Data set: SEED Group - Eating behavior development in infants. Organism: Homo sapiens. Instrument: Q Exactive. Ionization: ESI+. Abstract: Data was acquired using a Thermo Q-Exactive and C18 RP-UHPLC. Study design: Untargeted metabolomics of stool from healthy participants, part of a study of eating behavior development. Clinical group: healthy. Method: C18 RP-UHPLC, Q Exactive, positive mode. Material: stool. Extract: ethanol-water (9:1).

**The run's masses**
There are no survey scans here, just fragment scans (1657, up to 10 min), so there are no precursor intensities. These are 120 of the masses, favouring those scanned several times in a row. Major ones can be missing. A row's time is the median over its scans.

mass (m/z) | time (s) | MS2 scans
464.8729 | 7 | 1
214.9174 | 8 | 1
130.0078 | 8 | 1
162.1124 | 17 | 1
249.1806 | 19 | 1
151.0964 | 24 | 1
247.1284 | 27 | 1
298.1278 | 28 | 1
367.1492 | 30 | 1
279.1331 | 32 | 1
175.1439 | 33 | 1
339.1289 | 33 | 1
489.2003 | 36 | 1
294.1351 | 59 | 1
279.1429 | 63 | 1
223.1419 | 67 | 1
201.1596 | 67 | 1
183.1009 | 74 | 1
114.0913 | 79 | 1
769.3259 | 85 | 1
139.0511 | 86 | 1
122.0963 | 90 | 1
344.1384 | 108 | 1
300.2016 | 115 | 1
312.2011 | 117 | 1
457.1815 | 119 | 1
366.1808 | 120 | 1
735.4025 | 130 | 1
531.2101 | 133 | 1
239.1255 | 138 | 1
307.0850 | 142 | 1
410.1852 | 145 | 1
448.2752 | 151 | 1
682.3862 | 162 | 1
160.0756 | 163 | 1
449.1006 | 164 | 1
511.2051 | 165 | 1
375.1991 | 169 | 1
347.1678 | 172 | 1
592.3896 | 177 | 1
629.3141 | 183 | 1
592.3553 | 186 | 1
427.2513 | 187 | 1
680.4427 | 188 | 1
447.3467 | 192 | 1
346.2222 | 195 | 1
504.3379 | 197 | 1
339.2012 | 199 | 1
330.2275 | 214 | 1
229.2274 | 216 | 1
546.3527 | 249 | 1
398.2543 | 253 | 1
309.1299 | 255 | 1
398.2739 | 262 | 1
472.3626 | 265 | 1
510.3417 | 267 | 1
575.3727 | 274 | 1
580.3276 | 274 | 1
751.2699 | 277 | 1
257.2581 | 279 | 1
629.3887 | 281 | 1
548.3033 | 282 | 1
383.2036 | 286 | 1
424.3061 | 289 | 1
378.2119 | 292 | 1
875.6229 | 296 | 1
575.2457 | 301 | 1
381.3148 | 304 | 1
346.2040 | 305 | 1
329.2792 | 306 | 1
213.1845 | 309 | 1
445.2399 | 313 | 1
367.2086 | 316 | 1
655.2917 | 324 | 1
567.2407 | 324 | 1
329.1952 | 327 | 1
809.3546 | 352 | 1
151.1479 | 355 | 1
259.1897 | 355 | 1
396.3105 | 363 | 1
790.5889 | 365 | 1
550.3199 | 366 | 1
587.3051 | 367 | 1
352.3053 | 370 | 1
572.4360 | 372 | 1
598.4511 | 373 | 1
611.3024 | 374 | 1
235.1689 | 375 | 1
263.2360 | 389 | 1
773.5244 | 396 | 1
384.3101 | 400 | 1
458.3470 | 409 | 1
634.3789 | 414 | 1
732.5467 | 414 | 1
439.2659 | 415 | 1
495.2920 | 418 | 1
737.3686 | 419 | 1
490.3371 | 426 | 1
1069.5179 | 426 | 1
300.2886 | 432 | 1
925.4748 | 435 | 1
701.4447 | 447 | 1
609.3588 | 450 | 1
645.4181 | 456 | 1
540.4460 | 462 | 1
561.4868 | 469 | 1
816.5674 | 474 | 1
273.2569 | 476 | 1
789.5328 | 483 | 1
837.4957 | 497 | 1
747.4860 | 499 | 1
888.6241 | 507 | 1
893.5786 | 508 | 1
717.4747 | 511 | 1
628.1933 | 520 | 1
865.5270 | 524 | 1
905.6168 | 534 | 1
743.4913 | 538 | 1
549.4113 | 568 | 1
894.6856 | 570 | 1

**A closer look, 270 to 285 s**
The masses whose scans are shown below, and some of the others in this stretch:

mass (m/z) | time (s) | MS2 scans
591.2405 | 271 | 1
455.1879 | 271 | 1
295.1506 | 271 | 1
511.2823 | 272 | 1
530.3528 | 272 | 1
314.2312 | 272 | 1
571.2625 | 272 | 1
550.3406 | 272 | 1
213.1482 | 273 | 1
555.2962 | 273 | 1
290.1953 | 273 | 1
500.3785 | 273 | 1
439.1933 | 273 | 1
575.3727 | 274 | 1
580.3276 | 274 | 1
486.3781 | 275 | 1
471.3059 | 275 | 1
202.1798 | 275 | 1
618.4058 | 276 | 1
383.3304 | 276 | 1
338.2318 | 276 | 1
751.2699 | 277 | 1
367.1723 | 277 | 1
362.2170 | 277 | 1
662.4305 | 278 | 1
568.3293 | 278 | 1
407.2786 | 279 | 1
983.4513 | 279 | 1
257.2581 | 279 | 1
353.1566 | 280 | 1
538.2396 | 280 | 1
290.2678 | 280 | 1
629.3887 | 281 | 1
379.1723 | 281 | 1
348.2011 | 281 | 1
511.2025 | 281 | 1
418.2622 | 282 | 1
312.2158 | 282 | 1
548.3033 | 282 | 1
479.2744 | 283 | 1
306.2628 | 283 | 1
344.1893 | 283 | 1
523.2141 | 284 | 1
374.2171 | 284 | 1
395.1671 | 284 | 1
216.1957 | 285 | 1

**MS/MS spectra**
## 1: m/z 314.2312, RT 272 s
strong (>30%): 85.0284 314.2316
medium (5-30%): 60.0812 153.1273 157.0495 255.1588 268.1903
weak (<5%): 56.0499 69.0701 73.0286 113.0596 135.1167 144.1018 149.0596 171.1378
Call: acylcarnitine; CAR 10:1; C17H31NO4; [M+H]+. The chain is known only by its carbons and double bonds.
Peaks:
  314.2316 = C17H32NO4+ precursor
  268.1903 = C15H26NO3+
  255.1588 = C14H23O4+
  157.0495 = C7H9O4+
  153.1273 = C10H17O+
  85.0284 = C4H5O2+
  69.0701 = C5H9+
  60.0812 = C3H10N+

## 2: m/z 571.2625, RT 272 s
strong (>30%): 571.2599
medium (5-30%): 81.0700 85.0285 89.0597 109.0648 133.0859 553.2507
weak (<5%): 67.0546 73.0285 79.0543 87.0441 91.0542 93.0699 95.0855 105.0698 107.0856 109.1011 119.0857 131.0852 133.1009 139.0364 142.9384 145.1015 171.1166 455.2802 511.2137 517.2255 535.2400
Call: C28H40N2NaO9+ fits the precursor's mass; [M+Na]+ of C28H40N2O9. Structure not assigned.
Peaks:
  571.2599 = C28H40N2NaO9+ precursor
  553.2507 = C28H38N2NaO8+
  517.2255 = C25H36NNaO9+•
  171.1166 = C13H15+
  145.1015 = C11H13+
  139.0364 = C5H8NaO3+
  131.0852 = C10H11+
  119.0857 = C9H11+
  109.1011 = C8H13+
  109.0648 = C7H9O+
  107.0856 = C8H11+
  105.0698 = C8H9+
  95.0855 = C7H11+
  93.0699 = C7H9+
  91.0542 = C7H7+
  89.0597 = C4H9O2+
  87.0441 = C4H7O2+
  85.0285 = C4H5O2+
  81.0700 = C6H9+
  79.0543 = C6H7+
  73.0285 = C3H5O2+
  67.0546 = C5H7+

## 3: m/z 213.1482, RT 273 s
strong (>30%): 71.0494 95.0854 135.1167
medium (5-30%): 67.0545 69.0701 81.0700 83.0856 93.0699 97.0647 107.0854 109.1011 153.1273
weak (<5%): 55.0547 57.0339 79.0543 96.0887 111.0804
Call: The ion is C12H21O3+. Estimated probability 1.00.
Peaks:
  153.1273 = C10H17O+
  135.1167 = C10H15+
  109.1011 = C8H13+
  107.0854 = C8H11+
  97.0647 = C6H9O+
  95.0854 = C7H11+
  93.0699 = C7H9+
  83.0856 = C6H11+
  81.0700 = C6H9+
  71.0494 = C4H7O+
  69.0701 = C5H9+
  67.0545 = C5H7+

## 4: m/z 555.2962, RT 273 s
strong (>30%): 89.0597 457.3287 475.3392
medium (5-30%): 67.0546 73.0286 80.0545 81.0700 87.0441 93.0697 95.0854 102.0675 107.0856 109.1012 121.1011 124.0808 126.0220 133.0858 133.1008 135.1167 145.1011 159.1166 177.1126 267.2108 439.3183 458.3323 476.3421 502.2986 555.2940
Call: Ion C27H48NaO8S+, likely [M+Na]+ of C27H48O8S; structure open. Estimated probability 0.92. Class: Steroids and steroid derivatives.
Peaks:
  555.2940 = C27H48NaO8S+ precursor
  475.3392 = C27H48NaO5+
  457.3287 = C27H46NaO4+
  159.1166 = C12H15+
  145.1011 = C11H13+
  135.1167 = C10H15+
  121.1011 = C9H13+
  109.1012 = C8H13+
  107.0856 = C8H11+
  95.0854 = C7H11+
  93.0697 = C7H9+
  87.0441 = C4H7O2+
  81.0700 = C6H9+
  73.0286 = C3H5O2+
  67.0546 = C5H7+

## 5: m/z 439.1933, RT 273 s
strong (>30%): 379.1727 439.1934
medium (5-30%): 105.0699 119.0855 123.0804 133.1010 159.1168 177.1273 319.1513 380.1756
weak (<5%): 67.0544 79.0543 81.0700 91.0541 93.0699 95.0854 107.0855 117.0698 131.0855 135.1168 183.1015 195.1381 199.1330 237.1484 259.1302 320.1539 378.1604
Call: Ion C20H32NaO9+, likely [M+Na]+ of C20H32O9; structure open. Estimated probability 0.99. Class: Carboxylic acids and derivatives.
Peaks:
  439.1934 = C20H32NaO9+ precursor
  379.1727 = C18H28NaO7+
  319.1513 = C16H24NaO5+
  259.1302 = C14H20NaO3+
  237.1484 = C14H21O3+
  183.1015 = C10H15O3+
  177.1273 = C12H17O+
  159.1168 = C12H15+
  135.1168 = C10H15+
  131.0855 = C10H11+
  123.0804 = C8H11O+
  119.0855 = C9H11+
  107.0855 = C8H11+
  105.0699 = C8H9+
  93.0699 = C7H9+
  91.0541 = C7H7+
  81.0700 = C6H9+

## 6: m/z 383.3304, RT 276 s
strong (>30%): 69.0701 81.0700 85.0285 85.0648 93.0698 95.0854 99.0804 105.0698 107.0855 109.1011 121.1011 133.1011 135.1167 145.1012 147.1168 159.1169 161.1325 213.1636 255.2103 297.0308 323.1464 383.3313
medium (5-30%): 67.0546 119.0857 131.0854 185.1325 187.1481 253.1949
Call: The ion is C27H43O+. Estimated probability 1.00. Class: Steroids and steroid derivatives.
Peaks:
  383.3313 = C27H43O+ precursor
  255.2103 = C19H27+
  253.1949 = C19H25+
  213.1636 = C16H21+
  187.1481 = C14H19+
  185.1325 = C14H17+
  161.1325 = C12H17+
  159.1169 = C12H15+
  147.1168 = C11H15+
  145.1012 = C11H13+
  135.1167 = C10H15+
  131.0854 = C10H11+
  121.1011 = C9H13+
  119.0857 = C9H11+
  109.1011 = C8H13+
  107.0855 = C8H11+
  105.0698 = C8H9+
  99.0804 = C6H11O+
  95.0854 = C7H11+
  93.0698 = C7H9+
  85.0648 = C5H9O+
  81.0700 = C6H9+
  69.0701 = C5H9+
  67.0546 = C5H7+

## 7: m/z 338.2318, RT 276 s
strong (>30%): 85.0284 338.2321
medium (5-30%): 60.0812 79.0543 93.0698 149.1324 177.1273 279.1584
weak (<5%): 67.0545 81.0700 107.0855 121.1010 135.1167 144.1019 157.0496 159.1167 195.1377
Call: Fragments are those of a acylcarnitine. Mass fits CAR 12:3, C19H31NO4, as [M+H]+. The chain is known only by its carbons and double bonds.
Peaks:
  338.2321 = C19H32NO4+ precursor
  279.1584 = C16H23O4+
  177.1273 = C12H17O+
  149.1324 = C11H17+
  93.0698 = C7H9+
  85.0284 = C4H5O2+
  79.0543 = C6H7+
  60.0812 = C3H10N+

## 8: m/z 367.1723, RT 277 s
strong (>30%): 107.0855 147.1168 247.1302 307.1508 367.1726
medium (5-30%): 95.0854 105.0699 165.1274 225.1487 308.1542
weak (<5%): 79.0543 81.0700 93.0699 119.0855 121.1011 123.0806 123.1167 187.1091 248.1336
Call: Ion C17H28NaO7+, likely [M+Na]+ of C17H28O7; structure open. Estimated probability 0.97. Class: Carboxylic acids and derivatives.
Peaks:
  367.1726 = C17H28NaO7+ precursor
  307.1508 = C15H24NaO5+
  247.1302 = C13H20NaO3+
  225.1487 = C13H21O3+
  165.1274 = C11H17O+
  147.1168 = C11H15+
  121.1011 = C9H13+
  107.0855 = C8H11+
  105.0699 = C8H9+
  95.0854 = C7H11+
  93.0699 = C7H9+
  81.0700 = C6H9+

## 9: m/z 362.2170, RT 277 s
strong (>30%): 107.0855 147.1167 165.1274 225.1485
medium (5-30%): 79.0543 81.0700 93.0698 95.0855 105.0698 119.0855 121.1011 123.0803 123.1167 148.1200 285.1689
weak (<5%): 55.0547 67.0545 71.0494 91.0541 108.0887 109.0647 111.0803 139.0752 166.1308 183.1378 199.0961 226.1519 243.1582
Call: Appears at about the same time as scan 8, and together they fit one molecule, C17H28O7, as [M+Na]+ there and [M+NH4]+ here. The ion is then C17H32NO7+.
Peaks:
  285.1689 = C15H25O5+
  225.1485 = C13H21O3+
  165.1274 = C11H17O+
  147.1167 = C11H15+
  139.0752 = C8H11O2+
  123.1167 = C9H15+
  123.0803 = C8H11O+
  121.1011 = C9H13+
  119.0855 = C9H11+
  107.0855 = C8H11+
  105.0698 = C8H9+
  95.0855 = C7H11+
  93.0698 = C7H9+
  81.0700 = C6H9+
  79.0543 = C6H7+

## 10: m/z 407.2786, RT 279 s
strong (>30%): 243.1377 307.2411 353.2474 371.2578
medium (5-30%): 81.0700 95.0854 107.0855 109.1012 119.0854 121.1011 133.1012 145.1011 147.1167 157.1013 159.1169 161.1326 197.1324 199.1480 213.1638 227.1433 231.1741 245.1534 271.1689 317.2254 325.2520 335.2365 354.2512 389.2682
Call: [M+H]+, C24H38O5, CC(CCC(=O)O)C1CCC2C3C(O)CC4CC(O)CCC4(C)C3CC(=O)C12C, 3-alpha-7-beta-12-keto [level 2] Stereochemistry is not determined. Compound class: Lipids and lipid-like molecules / Steroids and steroid derivatives.
Peaks:
  389.2682 = C24H37O4+
  371.2578 = C24H35O3+
  353.2474 = C24H33O2+
  335.2365 = C24H31O+
  325.2520 = C23H33O+
  317.2254 = C24H29+
  307.2411 = C23H31+
  245.1534 = C16H21O2+
  231.1741 = C16H23O+
  213.1638 = C16H21+
  199.1480 = C15H19+
  197.1324 = C15H17+
  161.1326 = C12H17+
  159.1169 = C12H15+
  157.1013 = C12H13+
  147.1167 = C11H15+
  145.1011 = C11H13+
  121.1011 = C9H13+
  119.0854 = C9H11+
  109.1012 = C8H13+
  107.0855 = C8H11+
  95.0854 = C7H11+
  81.0700 = C6H9+

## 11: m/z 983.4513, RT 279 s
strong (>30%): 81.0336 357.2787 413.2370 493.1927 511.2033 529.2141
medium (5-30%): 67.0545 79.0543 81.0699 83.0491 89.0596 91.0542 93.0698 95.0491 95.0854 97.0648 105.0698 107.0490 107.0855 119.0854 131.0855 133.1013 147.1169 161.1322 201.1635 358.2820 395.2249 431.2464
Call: Low-mass fragments fit 161.1322 C12H17+, 147.1169 C11H15+, 131.0855 C10H11+, 119.0854 C9H11+, 107.0855 C8H11+, 105.0698 C8H9+, 97.0648 C6H9O+, 95.0854 C7H11+, 95.0491 C6H7O+, 93.0698 C7H9+, 91.0542 C7H7+, 89.0596 C4H9O2+, 83.0491 C5H7O+, 81.0699 C6H9+, 81.0336 C5H5O+, 79.0543 C6H7+, 67.0545 C5H7+. Often a marker: 89.0596 (polyethylene glycol unit); isomers are possible.

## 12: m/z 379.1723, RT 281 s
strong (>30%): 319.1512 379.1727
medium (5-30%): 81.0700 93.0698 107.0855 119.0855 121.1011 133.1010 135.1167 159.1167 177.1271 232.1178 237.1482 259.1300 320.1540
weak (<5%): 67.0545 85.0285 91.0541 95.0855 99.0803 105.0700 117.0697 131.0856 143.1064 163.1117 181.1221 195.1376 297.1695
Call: Ion C18H28NaO7+, likely [M+Na]+ of C18H28O7; structure open. Estimated probability 0.98.
Peaks:
  379.1727 = C18H28NaO7+ precursor
  319.1512 = C16H24NaO5+
  297.1695 = C16H25O5+
  259.1300 = C14H20NaO3+
  237.1482 = C14H21O3+
  195.1376 = C12H19O2+
  181.1221 = C11H17O2+
  177.1271 = C12H17O+
  163.1117 = C11H15O+
  159.1167 = C12H15+
  143.1064 = C8H15O2+
  135.1167 = C10H15+
  131.0856 = C10H11+
  121.1011 = C9H13+
  119.0855 = C9H11+
  117.0697 = C9H9+
  107.0855 = C8H11+
  105.0700 = C8H9+
  95.0855 = C7H11+
  93.0698 = C7H9+
  91.0541 = C7H7+
  85.0285 = C4H5O2+
  81.0700 = C6H9+

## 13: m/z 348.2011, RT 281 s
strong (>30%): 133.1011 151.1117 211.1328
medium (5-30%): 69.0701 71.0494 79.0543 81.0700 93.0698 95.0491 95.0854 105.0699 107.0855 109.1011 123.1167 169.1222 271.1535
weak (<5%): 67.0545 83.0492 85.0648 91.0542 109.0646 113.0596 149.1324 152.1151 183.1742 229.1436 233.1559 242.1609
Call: Ion C16H30NO7+, likely [M+NH4]+ of C16H26O7; structure open. Estimated probability 0.97.
Peaks:
  271.1535 = C14H23O5+
  211.1328 = C12H19O3+
  183.1742 = C12H23O+
  169.1222 = C10H17O2+
  151.1117 = C10H15O+
  123.1167 = C9H15+
  113.0596 = C6H9O2+
  109.1011 = C8H13+
  107.0855 = C8H11+
  105.0699 = C8H9+
  95.0854 = C7H11+
  95.0491 = C6H7O+
  93.0698 = C7H9+
  85.0648 = C5H9O+
  83.0492 = C5H7O+
  81.0700 = C6H9+
  79.0543 = C6H7+
  71.0494 = C4H7O+
  69.0701 = C5H9+
  67.0545 = C5H7+

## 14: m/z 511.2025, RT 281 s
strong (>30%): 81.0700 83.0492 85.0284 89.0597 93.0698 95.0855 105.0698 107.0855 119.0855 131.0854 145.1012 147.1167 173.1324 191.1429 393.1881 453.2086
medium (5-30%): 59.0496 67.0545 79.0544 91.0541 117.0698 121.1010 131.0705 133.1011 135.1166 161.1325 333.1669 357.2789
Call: Low-mass fragments fit 173.1324 C13H17+, 161.1325 C12H17+, 147.1167 C11H15+, 145.1012 C11H13+, 135.1166 C10H15+, 131.0854 C10H11+, 131.0705 C6H11O3+, 121.1010 C9H13+, 119.0855 C9H11+, 117.0698 C9H9+, 107.0855 C8H11+, 105.0698 C8H9+, 95.0855 C7H11+, 93.0698 C7H9+, 91.0541 C7H7+, 89.0597 C4H9O2+, 85.0284 C4H5O2+, 83.0492 C5H7O+, 81.0700 C6H9+, 79.0544 C6H7+, 67.0545 C5H7+, 59.0496 C3H7O+. Often a marker: 91.0541 (benzyl or tropylium), 89.0597 (polyethylene glycol unit); isomers are possible.

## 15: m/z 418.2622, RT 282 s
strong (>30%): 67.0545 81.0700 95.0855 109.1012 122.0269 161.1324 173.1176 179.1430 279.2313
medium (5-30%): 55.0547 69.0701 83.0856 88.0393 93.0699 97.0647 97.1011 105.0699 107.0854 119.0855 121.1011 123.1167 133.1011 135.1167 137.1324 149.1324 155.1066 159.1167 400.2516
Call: Ion C21H40NO5S+, likely [M+H]+ of C21H39NO5S; structure open. Estimated probability 0.88.
Possible structures for C21H39NO5S [M+H]+ (probability):
  CCCCCC(O)C(CC=CCCCCCCCC(=O)O)SCC(N)C(=O)O (in silico), p=12%
  none of these, p=88%
Peaks:
  400.2516 = C21H38NO4S+
  279.2313 = C18H31O2+
  179.1430 = C12H19O+
  173.1176 = C9H17O3+
  161.1324 = C12H17+
  159.1167 = C12H15+
  155.1066 = C9H15O2+
  149.1324 = C11H17+
  137.1324 = C10H17+
  135.1167 = C10H15+
  123.1167 = C9H15+
  122.0269 = C3H8NO2S+
  121.1011 = C9H13+
  119.0855 = C9H11+
  109.1012 = C8H13+
  107.0854 = C8H11+
  105.0699 = C8H9+
  97.1011 = C7H13+
  97.0647 = C6H9O+
  95.0855 = C7H11+
  93.0699 = C7H9+
  88.0393 = C3H6NO2+
  83.0856 = C6H11+
  81.0700 = C6H9+
  69.0701 = C5H9+
  67.0545 = C5H7+
  55.0547 = C4H7+

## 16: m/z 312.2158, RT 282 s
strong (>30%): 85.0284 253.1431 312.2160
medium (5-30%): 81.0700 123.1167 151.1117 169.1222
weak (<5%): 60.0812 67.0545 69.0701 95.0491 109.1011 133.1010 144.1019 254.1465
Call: Level 3: CAR 10:2 | C17H29NO4 | [M+H]+.
Peaks:
  312.2160 = C17H30NO4+ precursor
  253.1431 = C14H21O4+
  169.1222 = C10H17O2+
  151.1117 = C10H15O+
  123.1167 = C9H15+
  95.0491 = C6H7O+
  85.0284 = C4H5O2+
  81.0700 = C6H9+
  60.0812 = C3H10N+

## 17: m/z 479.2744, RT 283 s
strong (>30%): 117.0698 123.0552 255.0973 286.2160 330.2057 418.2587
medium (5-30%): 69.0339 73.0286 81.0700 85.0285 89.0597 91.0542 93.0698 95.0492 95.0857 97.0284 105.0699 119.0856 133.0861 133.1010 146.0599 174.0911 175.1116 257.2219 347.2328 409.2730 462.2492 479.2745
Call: Best ion formula, uncertain: C25H39N2O7+. Estimated probability 0.88.
Peaks:
  479.2745 = C25H39N2O7+ precursor
  462.2492 = C25H36NO7+
  418.2587 = C24H36NO5+
  347.2328 = C20H31N2O3+
  330.2057 = C20H28NO3+
  286.2160 = C19H28NO+
  257.2219 = C14H29N2O2+
  255.0973 = C11H15N2O5+
  175.1116 = C12H15O+
  174.0911 = C11H12NO+
  146.0599 = C9H8NO+
  123.0552 = C6H7N2O+
  119.0856 = C9H11+
  117.0698 = C9H9+
  105.0699 = C8H9+
  97.0284 = C5H5O2+
  95.0857 = C7H11+
  95.0492 = C6H7O+
  93.0698 = C7H9+
  91.0542 = C7H7+
  85.0285 = C4H5O2+
  81.0700 = C6H9+
  73.0286 = C3H5O2+
  69.0339 = C4H5O+

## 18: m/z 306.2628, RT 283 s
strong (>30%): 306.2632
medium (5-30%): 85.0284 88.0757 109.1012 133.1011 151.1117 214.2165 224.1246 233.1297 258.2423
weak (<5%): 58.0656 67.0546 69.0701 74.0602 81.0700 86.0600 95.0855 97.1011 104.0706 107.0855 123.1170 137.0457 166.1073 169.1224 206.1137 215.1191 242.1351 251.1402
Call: Best ion formula, uncertain: C16H36NO4+. This scan alone may not settle the call. Estimated probability 0.84.
Possible structures for C16H35NO4 [M+H]+ (probability):
  3-[decyl(2,3-dihydroxypropyl)amino]propane-1,2-diol, CCCCCCCCCCN(CC(O)CO)CC(O)CO, p=6%
  CCCCCCCCCC[N+]([O-])(CCO)CCOCCO (in silico), p=4%
  none of these, p=90%
Peaks:
  306.2632 = C16H36NO4+ precursor
  258.2423 = C15H32NO2+
  214.2165 = C13H28NO+
  166.1073 = C6H16NO4+
  151.1117 = C10H15O+
  123.1170 = C9H15+
  109.1012 = C8H13+
  107.0855 = C8H11+
  104.0706 = C4H10NO2+
  97.1011 = C7H13+
  95.0855 = C7H11+
  88.0757 = C4H10NO+
  86.0600 = C4H8NO+
  85.0284 = C4H5O2+
  81.0700 = C6H9+
  74.0602 = C3H8NO+
  69.0701 = C5H9+
  67.0546 = C5H7+
  58.0656 = C3H8N+

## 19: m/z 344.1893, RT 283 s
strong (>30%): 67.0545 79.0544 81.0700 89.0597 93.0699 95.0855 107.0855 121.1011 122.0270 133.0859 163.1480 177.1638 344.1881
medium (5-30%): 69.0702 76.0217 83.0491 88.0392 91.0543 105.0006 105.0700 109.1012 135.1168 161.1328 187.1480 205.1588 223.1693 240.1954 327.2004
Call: The ion is C17H30NO4S+. Estimated probability 0.91. Class: Carboxylic acids and derivatives. This scan alone may not settle the call.
Peaks:
  344.1881 = C17H30NO4S+ precursor
  240.1954 = C14H26NO2+
  223.1693 = C14H23O2+
  205.1588 = C14H21O+
  187.1480 = C14H19+
  177.1638 = C13H21+
  163.1480 = C12H19+
  161.1328 = C12H17+
  135.1168 = C10H15+
  122.0270 = C3H8NO2S+
  121.1011 = C9H13+
  109.1012 = C8H13+
  107.0855 = C8H11+
  105.0700 = C8H9+
  105.0006 = C3H5O2S+
  95.0855 = C7H11+
  93.0699 = C7H9+
  91.0543 = C7H7+
  88.0392 = C3H6NO2+
  83.0491 = C5H7O+
  81.0700 = C6H9+
  79.0544 = C6H7+
  76.0217 = C2H6NS+
  69.0702 = C5H9+
  67.0545 = C5H7+

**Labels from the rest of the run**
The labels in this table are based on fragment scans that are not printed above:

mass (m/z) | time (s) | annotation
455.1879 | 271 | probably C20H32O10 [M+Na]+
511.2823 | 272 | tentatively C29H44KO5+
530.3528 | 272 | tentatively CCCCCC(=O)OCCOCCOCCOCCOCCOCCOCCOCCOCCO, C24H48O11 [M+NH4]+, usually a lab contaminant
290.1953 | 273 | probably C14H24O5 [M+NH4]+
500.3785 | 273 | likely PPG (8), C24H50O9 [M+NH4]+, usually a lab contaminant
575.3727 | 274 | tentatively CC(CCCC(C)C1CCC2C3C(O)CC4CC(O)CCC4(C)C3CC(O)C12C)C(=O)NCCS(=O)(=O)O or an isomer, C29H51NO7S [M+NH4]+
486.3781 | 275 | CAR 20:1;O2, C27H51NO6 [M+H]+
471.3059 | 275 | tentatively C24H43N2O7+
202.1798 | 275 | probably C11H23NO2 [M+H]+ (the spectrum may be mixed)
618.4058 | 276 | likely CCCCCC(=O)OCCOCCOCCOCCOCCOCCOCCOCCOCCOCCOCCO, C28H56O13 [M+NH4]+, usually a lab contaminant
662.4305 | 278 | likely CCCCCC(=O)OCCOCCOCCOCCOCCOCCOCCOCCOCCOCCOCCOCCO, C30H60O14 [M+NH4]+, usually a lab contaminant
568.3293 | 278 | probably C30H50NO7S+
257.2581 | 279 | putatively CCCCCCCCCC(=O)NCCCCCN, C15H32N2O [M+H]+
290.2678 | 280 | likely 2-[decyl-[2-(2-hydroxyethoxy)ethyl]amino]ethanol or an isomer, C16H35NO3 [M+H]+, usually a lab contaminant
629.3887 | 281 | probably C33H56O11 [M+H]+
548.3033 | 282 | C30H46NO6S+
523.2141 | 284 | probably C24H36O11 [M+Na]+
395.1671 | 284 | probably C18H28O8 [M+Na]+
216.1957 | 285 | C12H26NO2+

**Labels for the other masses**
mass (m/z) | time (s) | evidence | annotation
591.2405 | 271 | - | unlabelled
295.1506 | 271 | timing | probably [M+Na]+ of the molecule that gives 290.1953 (C14H24O5)
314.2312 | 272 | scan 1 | CAR 10:1, C17H31NO4 [M+H]+
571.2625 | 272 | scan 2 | probably C28H40N2O9 [M+Na]+
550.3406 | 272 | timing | probably [M+NH4]+ of the molecule that gives 555.2962 (C27H48O8S)
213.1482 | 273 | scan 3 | C12H21O3+
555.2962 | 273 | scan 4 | probably C27H48O8S [M+Na]+
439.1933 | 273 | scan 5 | probably C20H32O9 [M+Na]+
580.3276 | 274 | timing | probably [M+Na]+ of the molecule that gives 575.3727 (C29H51NO7S)
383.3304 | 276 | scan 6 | C27H43O+
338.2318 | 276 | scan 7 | CAR 12:3, C19H31NO4 [M+H]+
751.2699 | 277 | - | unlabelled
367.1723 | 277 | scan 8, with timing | probably [M+Na]+ of the molecule that gives 362.2170 (C17H28O7)
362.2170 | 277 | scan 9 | probably C17H28O7 [M+NH4]+
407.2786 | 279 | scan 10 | putatively 3-alpha-7-beta-12-keto, C24H38O5 [M+H]+
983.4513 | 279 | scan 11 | unlabelled
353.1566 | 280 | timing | probably [M+Na]+ of the molecule that gives 348.2011 (C16H26O7)
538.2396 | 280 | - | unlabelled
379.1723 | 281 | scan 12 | probably C18H28O7 [M+Na]+
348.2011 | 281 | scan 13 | probably C16H26O7 [M+NH4]+
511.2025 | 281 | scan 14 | unlabelled
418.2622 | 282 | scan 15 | probably C21H39NO5S [M+H]+
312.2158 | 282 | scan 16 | CAR 10:2, C17H29NO4 [M+H]+
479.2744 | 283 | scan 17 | tentatively C25H39N2O7+
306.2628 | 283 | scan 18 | tentatively C16H36NO4+
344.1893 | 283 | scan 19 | probably C17H30NO4S+
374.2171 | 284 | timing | probably [M+NH4]+ of the molecule that gives 379.1723 (C18H28O7)

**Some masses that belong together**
- At 273 s, 2 masses probably come from one molecule, C27H48O8S: 555.2962 [M+Na]+ and 550.3406 [M+NH4]+.
- At 273 s, 2 masses probably come from one molecule, C14H24O5: 290.1953 [M+NH4]+ and 295.1506 [M+Na]+.
- At 274 s, 2 masses probably come from one molecule, tentatively CC(CCCC(C)C1CCC2C3C(O)CC4CC(O)CCC4(C)C3CC(O)C12C)C(=O)NCCS(=O)(=O)O or an isomer (C29H51NO7S): 575.3727 [M+NH4]+ and 580.3276 [M+Na]+.
- At 277 s, 2 masses probably come from one molecule, C17H28O7: 362.2170 [M+NH4]+ and 367.1723 [M+Na]+.
- At 281 s, 2 masses probably come from one molecule, C18H28O7: 379.1723 [M+Na]+ and 374.2171 [M+NH4]+.
- At 281 s, 2 masses probably come from one molecule, C16H26O7: 348.2011 [M+NH4]+ and 353.1566 [M+Na]+.